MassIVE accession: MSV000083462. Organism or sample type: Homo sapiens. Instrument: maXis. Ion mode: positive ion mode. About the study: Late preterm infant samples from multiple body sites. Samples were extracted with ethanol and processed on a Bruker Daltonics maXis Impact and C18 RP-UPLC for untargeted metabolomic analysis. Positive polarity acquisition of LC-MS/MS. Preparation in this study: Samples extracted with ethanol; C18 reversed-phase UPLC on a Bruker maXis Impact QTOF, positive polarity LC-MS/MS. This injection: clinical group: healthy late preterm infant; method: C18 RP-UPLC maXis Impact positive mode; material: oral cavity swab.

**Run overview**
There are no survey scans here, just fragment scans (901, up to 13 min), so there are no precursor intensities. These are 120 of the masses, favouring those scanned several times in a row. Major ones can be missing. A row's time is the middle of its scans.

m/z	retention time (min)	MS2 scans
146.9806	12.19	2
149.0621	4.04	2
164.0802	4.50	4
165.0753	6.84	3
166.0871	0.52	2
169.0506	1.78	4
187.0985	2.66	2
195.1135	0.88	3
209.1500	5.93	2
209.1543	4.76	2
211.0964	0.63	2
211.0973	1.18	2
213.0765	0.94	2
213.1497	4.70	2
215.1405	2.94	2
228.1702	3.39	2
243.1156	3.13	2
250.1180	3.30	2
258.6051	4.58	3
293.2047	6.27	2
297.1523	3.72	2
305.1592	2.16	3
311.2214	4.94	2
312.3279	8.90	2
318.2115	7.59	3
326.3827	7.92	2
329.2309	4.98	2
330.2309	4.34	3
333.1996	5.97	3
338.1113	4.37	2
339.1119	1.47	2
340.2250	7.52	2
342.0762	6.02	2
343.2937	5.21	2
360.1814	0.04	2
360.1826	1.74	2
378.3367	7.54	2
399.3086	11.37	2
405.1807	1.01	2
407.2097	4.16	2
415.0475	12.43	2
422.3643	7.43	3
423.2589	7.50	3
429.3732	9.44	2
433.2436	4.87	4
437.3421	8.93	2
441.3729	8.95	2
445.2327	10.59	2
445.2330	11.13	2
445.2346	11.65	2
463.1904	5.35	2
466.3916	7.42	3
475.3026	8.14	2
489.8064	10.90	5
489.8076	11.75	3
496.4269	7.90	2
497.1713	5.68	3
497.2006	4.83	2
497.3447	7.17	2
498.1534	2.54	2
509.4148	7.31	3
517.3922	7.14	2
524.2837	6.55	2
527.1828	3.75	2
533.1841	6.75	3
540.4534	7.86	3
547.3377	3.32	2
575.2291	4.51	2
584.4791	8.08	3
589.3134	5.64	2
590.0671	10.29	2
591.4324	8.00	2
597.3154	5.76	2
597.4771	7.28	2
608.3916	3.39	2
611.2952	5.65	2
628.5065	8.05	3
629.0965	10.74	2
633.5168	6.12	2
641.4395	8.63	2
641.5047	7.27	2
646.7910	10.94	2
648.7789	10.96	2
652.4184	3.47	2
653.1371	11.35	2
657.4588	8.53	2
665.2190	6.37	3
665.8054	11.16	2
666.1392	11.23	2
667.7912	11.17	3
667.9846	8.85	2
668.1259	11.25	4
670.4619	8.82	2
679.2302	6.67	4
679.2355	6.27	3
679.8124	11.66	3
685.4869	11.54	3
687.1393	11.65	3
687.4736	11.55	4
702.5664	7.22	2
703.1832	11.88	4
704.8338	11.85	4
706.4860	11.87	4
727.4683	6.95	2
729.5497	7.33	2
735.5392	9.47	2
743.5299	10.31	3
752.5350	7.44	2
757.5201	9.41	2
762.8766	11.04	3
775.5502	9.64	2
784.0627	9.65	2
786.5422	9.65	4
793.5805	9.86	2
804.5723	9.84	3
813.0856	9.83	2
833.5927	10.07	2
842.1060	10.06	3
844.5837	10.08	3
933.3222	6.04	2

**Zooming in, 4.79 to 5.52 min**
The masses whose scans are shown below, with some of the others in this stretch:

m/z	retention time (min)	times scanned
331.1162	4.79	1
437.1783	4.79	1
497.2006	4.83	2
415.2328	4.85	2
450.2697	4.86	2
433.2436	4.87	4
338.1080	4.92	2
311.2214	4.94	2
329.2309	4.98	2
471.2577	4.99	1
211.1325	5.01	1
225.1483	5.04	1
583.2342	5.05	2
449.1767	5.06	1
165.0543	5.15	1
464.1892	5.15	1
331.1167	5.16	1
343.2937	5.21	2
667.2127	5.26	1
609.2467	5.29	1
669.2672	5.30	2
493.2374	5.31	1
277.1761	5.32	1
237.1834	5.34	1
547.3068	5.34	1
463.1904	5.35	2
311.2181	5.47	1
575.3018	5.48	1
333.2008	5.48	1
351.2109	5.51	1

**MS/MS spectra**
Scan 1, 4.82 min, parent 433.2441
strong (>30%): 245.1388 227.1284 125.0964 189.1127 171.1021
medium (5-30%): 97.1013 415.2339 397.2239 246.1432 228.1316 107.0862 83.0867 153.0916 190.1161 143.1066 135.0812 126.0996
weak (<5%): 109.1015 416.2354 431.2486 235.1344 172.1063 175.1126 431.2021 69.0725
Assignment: Ion formula probably C21H37O9+.
Peak formulas, by exact mass: m/z 415.2339 C21H35O8+ loss of H2O; m/z 397.2239 C21H33O7+ loss of 2 H2O; m/z 245.1388 C12H21O5+ loss of C9H16O4; m/z 227.1284 C12H19O4+; m/z 189.1127 C9H17O4+; m/z 171.1021 C9H15O3+; m/z 153.0916 C9H13O2+; m/z 143.1066 C8H15O2+; m/z 135.0812 C9H11O+; m/z 125.0964 C8H13O+; m/z 109.1015 C8H13+; m/z 107.0862 C8H11+; m/z 97.1013 C7H13+; m/z 83.0867 C6H11+

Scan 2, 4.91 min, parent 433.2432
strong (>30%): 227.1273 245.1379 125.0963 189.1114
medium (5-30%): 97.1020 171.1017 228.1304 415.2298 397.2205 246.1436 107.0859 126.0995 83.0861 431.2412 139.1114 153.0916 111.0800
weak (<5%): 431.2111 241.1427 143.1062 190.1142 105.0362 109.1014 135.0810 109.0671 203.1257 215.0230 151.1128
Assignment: Ion formula probably C21H37O9+.
Peak formulas, by exact mass: m/z 415.2298 C21H35O8+ loss of H2O; m/z 397.2205 C21H33O7+ loss of 2 H2O; m/z 245.1379 C12H21O5+ loss of C9H16O4; m/z 241.1427 C13H21O4+ loss of C8H16O5; m/z 227.1273 C12H19O4+; m/z 189.1114 C9H17O4+; m/z 171.1017 C9H15O3+; m/z 153.0916 C9H13O2+; m/z 143.1062 C8H15O2+; m/z 139.1114 C9H15O+; m/z 125.0963 C8H13O+; m/z 111.0800 C7H11O+; m/z 107.0859 C8H11+; m/z 97.1020 C7H13+; m/z 83.0861 C6H11+

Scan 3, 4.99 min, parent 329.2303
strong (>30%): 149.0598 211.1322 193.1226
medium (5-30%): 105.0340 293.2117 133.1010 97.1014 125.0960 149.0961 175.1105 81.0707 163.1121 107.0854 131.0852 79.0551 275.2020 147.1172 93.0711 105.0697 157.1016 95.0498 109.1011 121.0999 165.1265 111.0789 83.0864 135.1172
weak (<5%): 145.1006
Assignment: A weak lead: FA 18:2;O3, C18H32O5, [M+H]+.
Peak formulas, by exact mass: m/z 293.2117 C18H29O3+ loss of 2 H2O; m/z 275.2020 C18H27O2+ loss of 3 H2O; m/z 211.1322 C12H19O3+ loss of C6H14O2; m/z 175.1105 C12H15O+; m/z 165.1265 C11H17O+ loss of C7H16O4; m/z 163.1121 C11H15O+; m/z 157.1016 C12H13+; m/z 149.0961 C10H13O+; m/z 149.0598 C9H9O2+; m/z 147.1172 C11H15+; m/z 145.1006 C11H13+; m/z 135.1172 C10H15+ loss of C8H18O5; m/z 133.1010 C10H13+; m/z 131.0852 C10H11+; m/z 125.0960 C8H13O+; m/z 121.0999 C9H13+; m/z 109.1011 C8H13+; m/z 107.0854 C8H11+; m/z 105.0697 C8H9+; m/z 105.0340 C7H5O+; m/z 97.1014 C7H13+; m/z 95.0498 C6H7O+; m/z 93.0711 C7H9+; m/z 83.0864 C6H11+; m/z 81.0707 C6H9+; m/z 79.0551 C6H7+

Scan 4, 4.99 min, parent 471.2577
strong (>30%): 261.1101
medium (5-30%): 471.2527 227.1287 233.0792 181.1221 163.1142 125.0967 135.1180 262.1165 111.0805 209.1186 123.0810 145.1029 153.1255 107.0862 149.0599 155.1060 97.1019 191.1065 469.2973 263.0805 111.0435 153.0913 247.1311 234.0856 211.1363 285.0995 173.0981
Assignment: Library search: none. No formula scored well. Low-mass fragments fit 135.1180 C10H15+, 97.1019 C7H13+.

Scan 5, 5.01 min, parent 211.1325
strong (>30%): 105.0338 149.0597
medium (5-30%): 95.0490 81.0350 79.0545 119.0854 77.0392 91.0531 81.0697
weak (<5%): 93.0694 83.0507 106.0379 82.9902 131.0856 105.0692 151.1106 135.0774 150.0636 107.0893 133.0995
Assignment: Ion C12H19O3+, likely [M+H]+ of C12H18O3; structure open.
Peak formulas, by exact mass: m/z 149.0597 C9H9O2+; m/z 119.0854 C9H11+ loss of C3H8O3; m/z 105.0338 C7H5O+; m/z 95.0490 C6H7O+ loss of C6H12O2; m/z 93.0694 C7H9+ loss of C5H10O3; m/z 91.0531 C7H7+ loss of C5H12O3; m/z 83.0507 C5H7O+ loss of C7H12O2; m/z 81.0697 C6H9+ loss of C6H10O3; m/z 81.0350 C5H5O+ loss of C7H14O2; m/z 79.0545 C6H7+ loss of C6H12O3; m/z 77.0392 C6H5+ loss of C6H14O3

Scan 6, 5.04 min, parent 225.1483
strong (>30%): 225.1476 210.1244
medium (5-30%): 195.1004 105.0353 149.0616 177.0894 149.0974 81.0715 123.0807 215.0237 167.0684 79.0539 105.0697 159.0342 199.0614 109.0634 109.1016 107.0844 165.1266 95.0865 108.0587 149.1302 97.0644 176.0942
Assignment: Ion C13H21O3+, likely [M+H]+ of C13H20O3; structure open.
Peak formulas, by exact mass: m/z 225.1476 precursor; m/z 195.1004 C11H15O3+ loss of C2H6; m/z 165.1266 C11H17O+ loss of C2H4O2; m/z 149.0974 C10H13O+ loss of C3H8O2; m/z 123.0807 C8H11O+ loss of C5H10O2; m/z 109.1016 C8H13+ loss of C5H8O3; m/z 109.0634 C7H9O+ loss of C6H12O2; m/z 107.0844 C8H11+ loss of C5H10O3; m/z 105.0697 C8H9+ loss of C5H12O3; m/z 105.0353 C7H5O+; m/z 97.0644 C6H9O+ loss of C7H12O2; m/z 95.0865 C7H11+ loss of C6H10O3; m/z 81.0715 C6H9+ loss of C7H12O3; m/z 79.0539 C6H7+ loss of C7H14O3

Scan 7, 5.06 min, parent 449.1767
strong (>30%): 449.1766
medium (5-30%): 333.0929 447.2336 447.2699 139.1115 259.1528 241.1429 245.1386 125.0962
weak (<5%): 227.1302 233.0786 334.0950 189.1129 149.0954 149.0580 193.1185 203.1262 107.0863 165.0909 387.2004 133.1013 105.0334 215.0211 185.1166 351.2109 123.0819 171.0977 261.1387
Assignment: Ion formula probably C21H30NaO9+. A better scan would help confirm this.
Peak formulas, by exact mass: m/z 449.1766 precursor; m/z 333.0929 C15H18NaO7+ loss of C6H12O2; m/z 233.0786 C11H14NaO4+; m/z 227.1302 C12H19O4+; m/z 215.0211 C8H7O7+; m/z 203.1262 C10H19O4+; m/z 193.1185 C10H18NaO2+; m/z 189.1129 C9H17O4+; m/z 149.0580 C7H10NaO2+; m/z 133.1013 C10H13+; m/z 125.0962 C8H13O+; m/z 123.0819 C8H11O+; m/z 107.0863 C8H11+

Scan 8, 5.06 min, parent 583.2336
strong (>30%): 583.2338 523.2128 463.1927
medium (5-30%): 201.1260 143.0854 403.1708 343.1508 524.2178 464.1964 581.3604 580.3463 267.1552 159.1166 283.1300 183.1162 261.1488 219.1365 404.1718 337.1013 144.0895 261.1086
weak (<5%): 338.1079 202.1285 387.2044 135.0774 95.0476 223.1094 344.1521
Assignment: Ion formula probably C26H40NaO13+.
Peak formulas, by exact mass: m/z 583.2338 precursor; m/z 523.2128 C24H36NaO11+ loss of C2H4O2; m/z 403.1708 C20H28NaO7+ loss of C6H12O6; m/z 343.1508 C18H24NaO5+; m/z 337.1013 C9H21O13+; m/z 283.1300 C16H20NaO3+; m/z 267.1552 C13H24NaO4+; m/z 261.1086 C13H18NaO4+; m/z 223.1094 C14H16NaO+; m/z 135.0774 C7H12NaO+; m/z 95.0476 C4H8NaO+

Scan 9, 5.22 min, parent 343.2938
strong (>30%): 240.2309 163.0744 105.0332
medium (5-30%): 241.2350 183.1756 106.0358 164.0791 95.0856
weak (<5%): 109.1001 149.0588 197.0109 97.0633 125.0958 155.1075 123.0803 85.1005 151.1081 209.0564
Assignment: The ion is C19H39N2O3+.
Peak formulas, by exact mass: m/z 240.2309 C15H30NO+ loss of C4H9NO2; m/z 183.1756 C12H23O+ loss of C7H16N2O2; m/z 163.0744 C10H11O2+; m/z 105.0332 C7H5O+; m/z 95.0856 C7H11+

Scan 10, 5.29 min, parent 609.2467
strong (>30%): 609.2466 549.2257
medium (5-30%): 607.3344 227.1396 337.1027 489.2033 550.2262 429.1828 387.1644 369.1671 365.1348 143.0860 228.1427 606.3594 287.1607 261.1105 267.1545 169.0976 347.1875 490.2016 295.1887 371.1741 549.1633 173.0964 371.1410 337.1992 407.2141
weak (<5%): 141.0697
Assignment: The ion is C28H42NaO13+. A better scan would help confirm this.

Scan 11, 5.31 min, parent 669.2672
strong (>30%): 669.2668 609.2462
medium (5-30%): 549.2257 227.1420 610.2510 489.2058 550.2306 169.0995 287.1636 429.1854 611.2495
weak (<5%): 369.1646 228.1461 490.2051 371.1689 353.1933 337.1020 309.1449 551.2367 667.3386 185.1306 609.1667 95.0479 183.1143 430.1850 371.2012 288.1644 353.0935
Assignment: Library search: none. No formula scored well. Neutral losses: C2H4O2 to 609.2462, C6H12O6 to 489.2058.

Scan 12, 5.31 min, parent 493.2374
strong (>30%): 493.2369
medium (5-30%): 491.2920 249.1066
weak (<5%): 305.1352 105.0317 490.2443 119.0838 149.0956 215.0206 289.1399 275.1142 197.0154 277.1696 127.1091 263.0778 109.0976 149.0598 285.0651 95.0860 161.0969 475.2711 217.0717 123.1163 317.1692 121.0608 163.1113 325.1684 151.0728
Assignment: Ion formula probably C24H38NaO9+. A better scan would help confirm this.

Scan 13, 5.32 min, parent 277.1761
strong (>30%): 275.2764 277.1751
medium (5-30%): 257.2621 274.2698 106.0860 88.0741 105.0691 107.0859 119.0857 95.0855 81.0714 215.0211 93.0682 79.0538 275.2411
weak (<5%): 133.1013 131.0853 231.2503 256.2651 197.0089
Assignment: The ion is C15H26NaO3+. Much of the strong signal is not assigned to this ion.

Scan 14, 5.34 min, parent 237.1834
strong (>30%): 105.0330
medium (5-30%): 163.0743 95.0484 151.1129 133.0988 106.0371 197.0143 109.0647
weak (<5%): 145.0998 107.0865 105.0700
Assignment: Ion C15H25O2+, likely [M+H]+ of C15H24O2; structure open. A better scan would help confirm this.
Peak formulas, by exact mass: m/z 151.1129 C10H15O+ loss of C5H10O; m/z 109.0647 C7H9O+ loss of C8H16O; m/z 107.0865 C8H11+ loss of C7H14O2; m/z 105.0700 C8H9+ loss of C7H16O2; m/z 105.0330 C7H5O+; m/z 95.0484 C6H7O+ loss of C9H18O

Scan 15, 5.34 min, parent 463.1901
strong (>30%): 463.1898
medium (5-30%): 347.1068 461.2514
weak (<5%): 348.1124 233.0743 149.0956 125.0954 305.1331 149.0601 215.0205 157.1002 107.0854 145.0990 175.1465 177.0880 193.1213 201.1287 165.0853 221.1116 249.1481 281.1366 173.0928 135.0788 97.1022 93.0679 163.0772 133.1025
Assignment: Ion formula probably C22H32NaO9+. A better scan would help confirm this.

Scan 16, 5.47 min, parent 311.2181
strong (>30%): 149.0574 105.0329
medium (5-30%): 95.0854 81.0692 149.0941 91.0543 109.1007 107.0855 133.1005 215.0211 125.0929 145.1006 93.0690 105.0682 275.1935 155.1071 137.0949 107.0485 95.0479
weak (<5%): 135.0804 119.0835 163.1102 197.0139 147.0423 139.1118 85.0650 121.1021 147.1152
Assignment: Ion C18H31O4+, likely [M+H]+ of C18H30O4; structure open. Much of the strong signal is not assigned to this ion.

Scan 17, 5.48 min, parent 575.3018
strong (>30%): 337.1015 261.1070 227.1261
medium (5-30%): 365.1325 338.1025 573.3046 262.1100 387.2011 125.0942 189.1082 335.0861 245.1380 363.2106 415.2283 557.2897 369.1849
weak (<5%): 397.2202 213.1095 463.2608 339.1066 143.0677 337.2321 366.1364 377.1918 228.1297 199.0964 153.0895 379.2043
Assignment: Ion formula probably C28H47O12+. A better scan would help confirm this. Much of the strong signal is not assigned to this ion.

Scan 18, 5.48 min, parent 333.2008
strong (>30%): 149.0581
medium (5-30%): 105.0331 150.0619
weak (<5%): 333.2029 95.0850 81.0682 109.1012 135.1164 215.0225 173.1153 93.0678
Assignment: Comes out with scan 16, and the two masses fit one molecule, C18H30O4, as [M+H]+ there and [M+Na]+ here. The ion is then C18H30NaO4+.
Peak formulas, by exact mass: m/z 333.2029 precursor; m/z 149.0581 C7H10NaO2+ loss of C11H20O2

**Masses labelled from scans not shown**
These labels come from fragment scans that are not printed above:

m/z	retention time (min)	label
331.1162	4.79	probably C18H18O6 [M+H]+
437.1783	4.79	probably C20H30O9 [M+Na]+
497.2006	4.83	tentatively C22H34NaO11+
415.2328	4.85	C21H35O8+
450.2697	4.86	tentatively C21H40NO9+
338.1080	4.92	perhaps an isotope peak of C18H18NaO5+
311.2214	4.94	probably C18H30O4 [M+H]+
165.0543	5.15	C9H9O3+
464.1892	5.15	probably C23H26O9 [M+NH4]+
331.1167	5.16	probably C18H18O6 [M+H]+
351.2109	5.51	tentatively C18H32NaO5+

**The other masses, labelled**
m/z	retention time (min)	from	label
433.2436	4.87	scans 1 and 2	tentatively C21H37O9+
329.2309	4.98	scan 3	tentatively FA 18:2;O3, C18H32O5 [M+H]+
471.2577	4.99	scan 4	unlabelled
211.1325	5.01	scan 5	probably C12H18O3 [M+H]+
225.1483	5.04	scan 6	probably C13H20O3 [M+H]+
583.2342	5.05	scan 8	tentatively C26H40NaO13+
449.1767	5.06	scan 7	tentatively C21H30NaO9+
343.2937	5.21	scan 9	C19H39N2O3+
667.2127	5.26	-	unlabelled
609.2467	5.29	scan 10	probably C28H42NaO13+
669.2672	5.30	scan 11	unlabelled
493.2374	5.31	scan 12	tentatively C24H38NaO9+
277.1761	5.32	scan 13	probably C15H26NaO3+ (the spectrum may be mixed)
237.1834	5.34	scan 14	probably C15H24O2 [M+H]+
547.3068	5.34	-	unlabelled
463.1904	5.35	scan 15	tentatively C22H32NaO9+
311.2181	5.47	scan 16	probably C18H30O4 [M+H]+ (the spectrum may be mixed)
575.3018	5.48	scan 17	tentatively C28H47O12+ (the spectrum may be mixed)
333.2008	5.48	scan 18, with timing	probably [M+Na]+ of the molecule that gives 311.2181 (C18H30O4)

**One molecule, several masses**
- At 5.47 min, 2 masses probably come from one molecule, C18H30O4: 311.2181 [M+H]+ and 333.2008 [M+Na]+.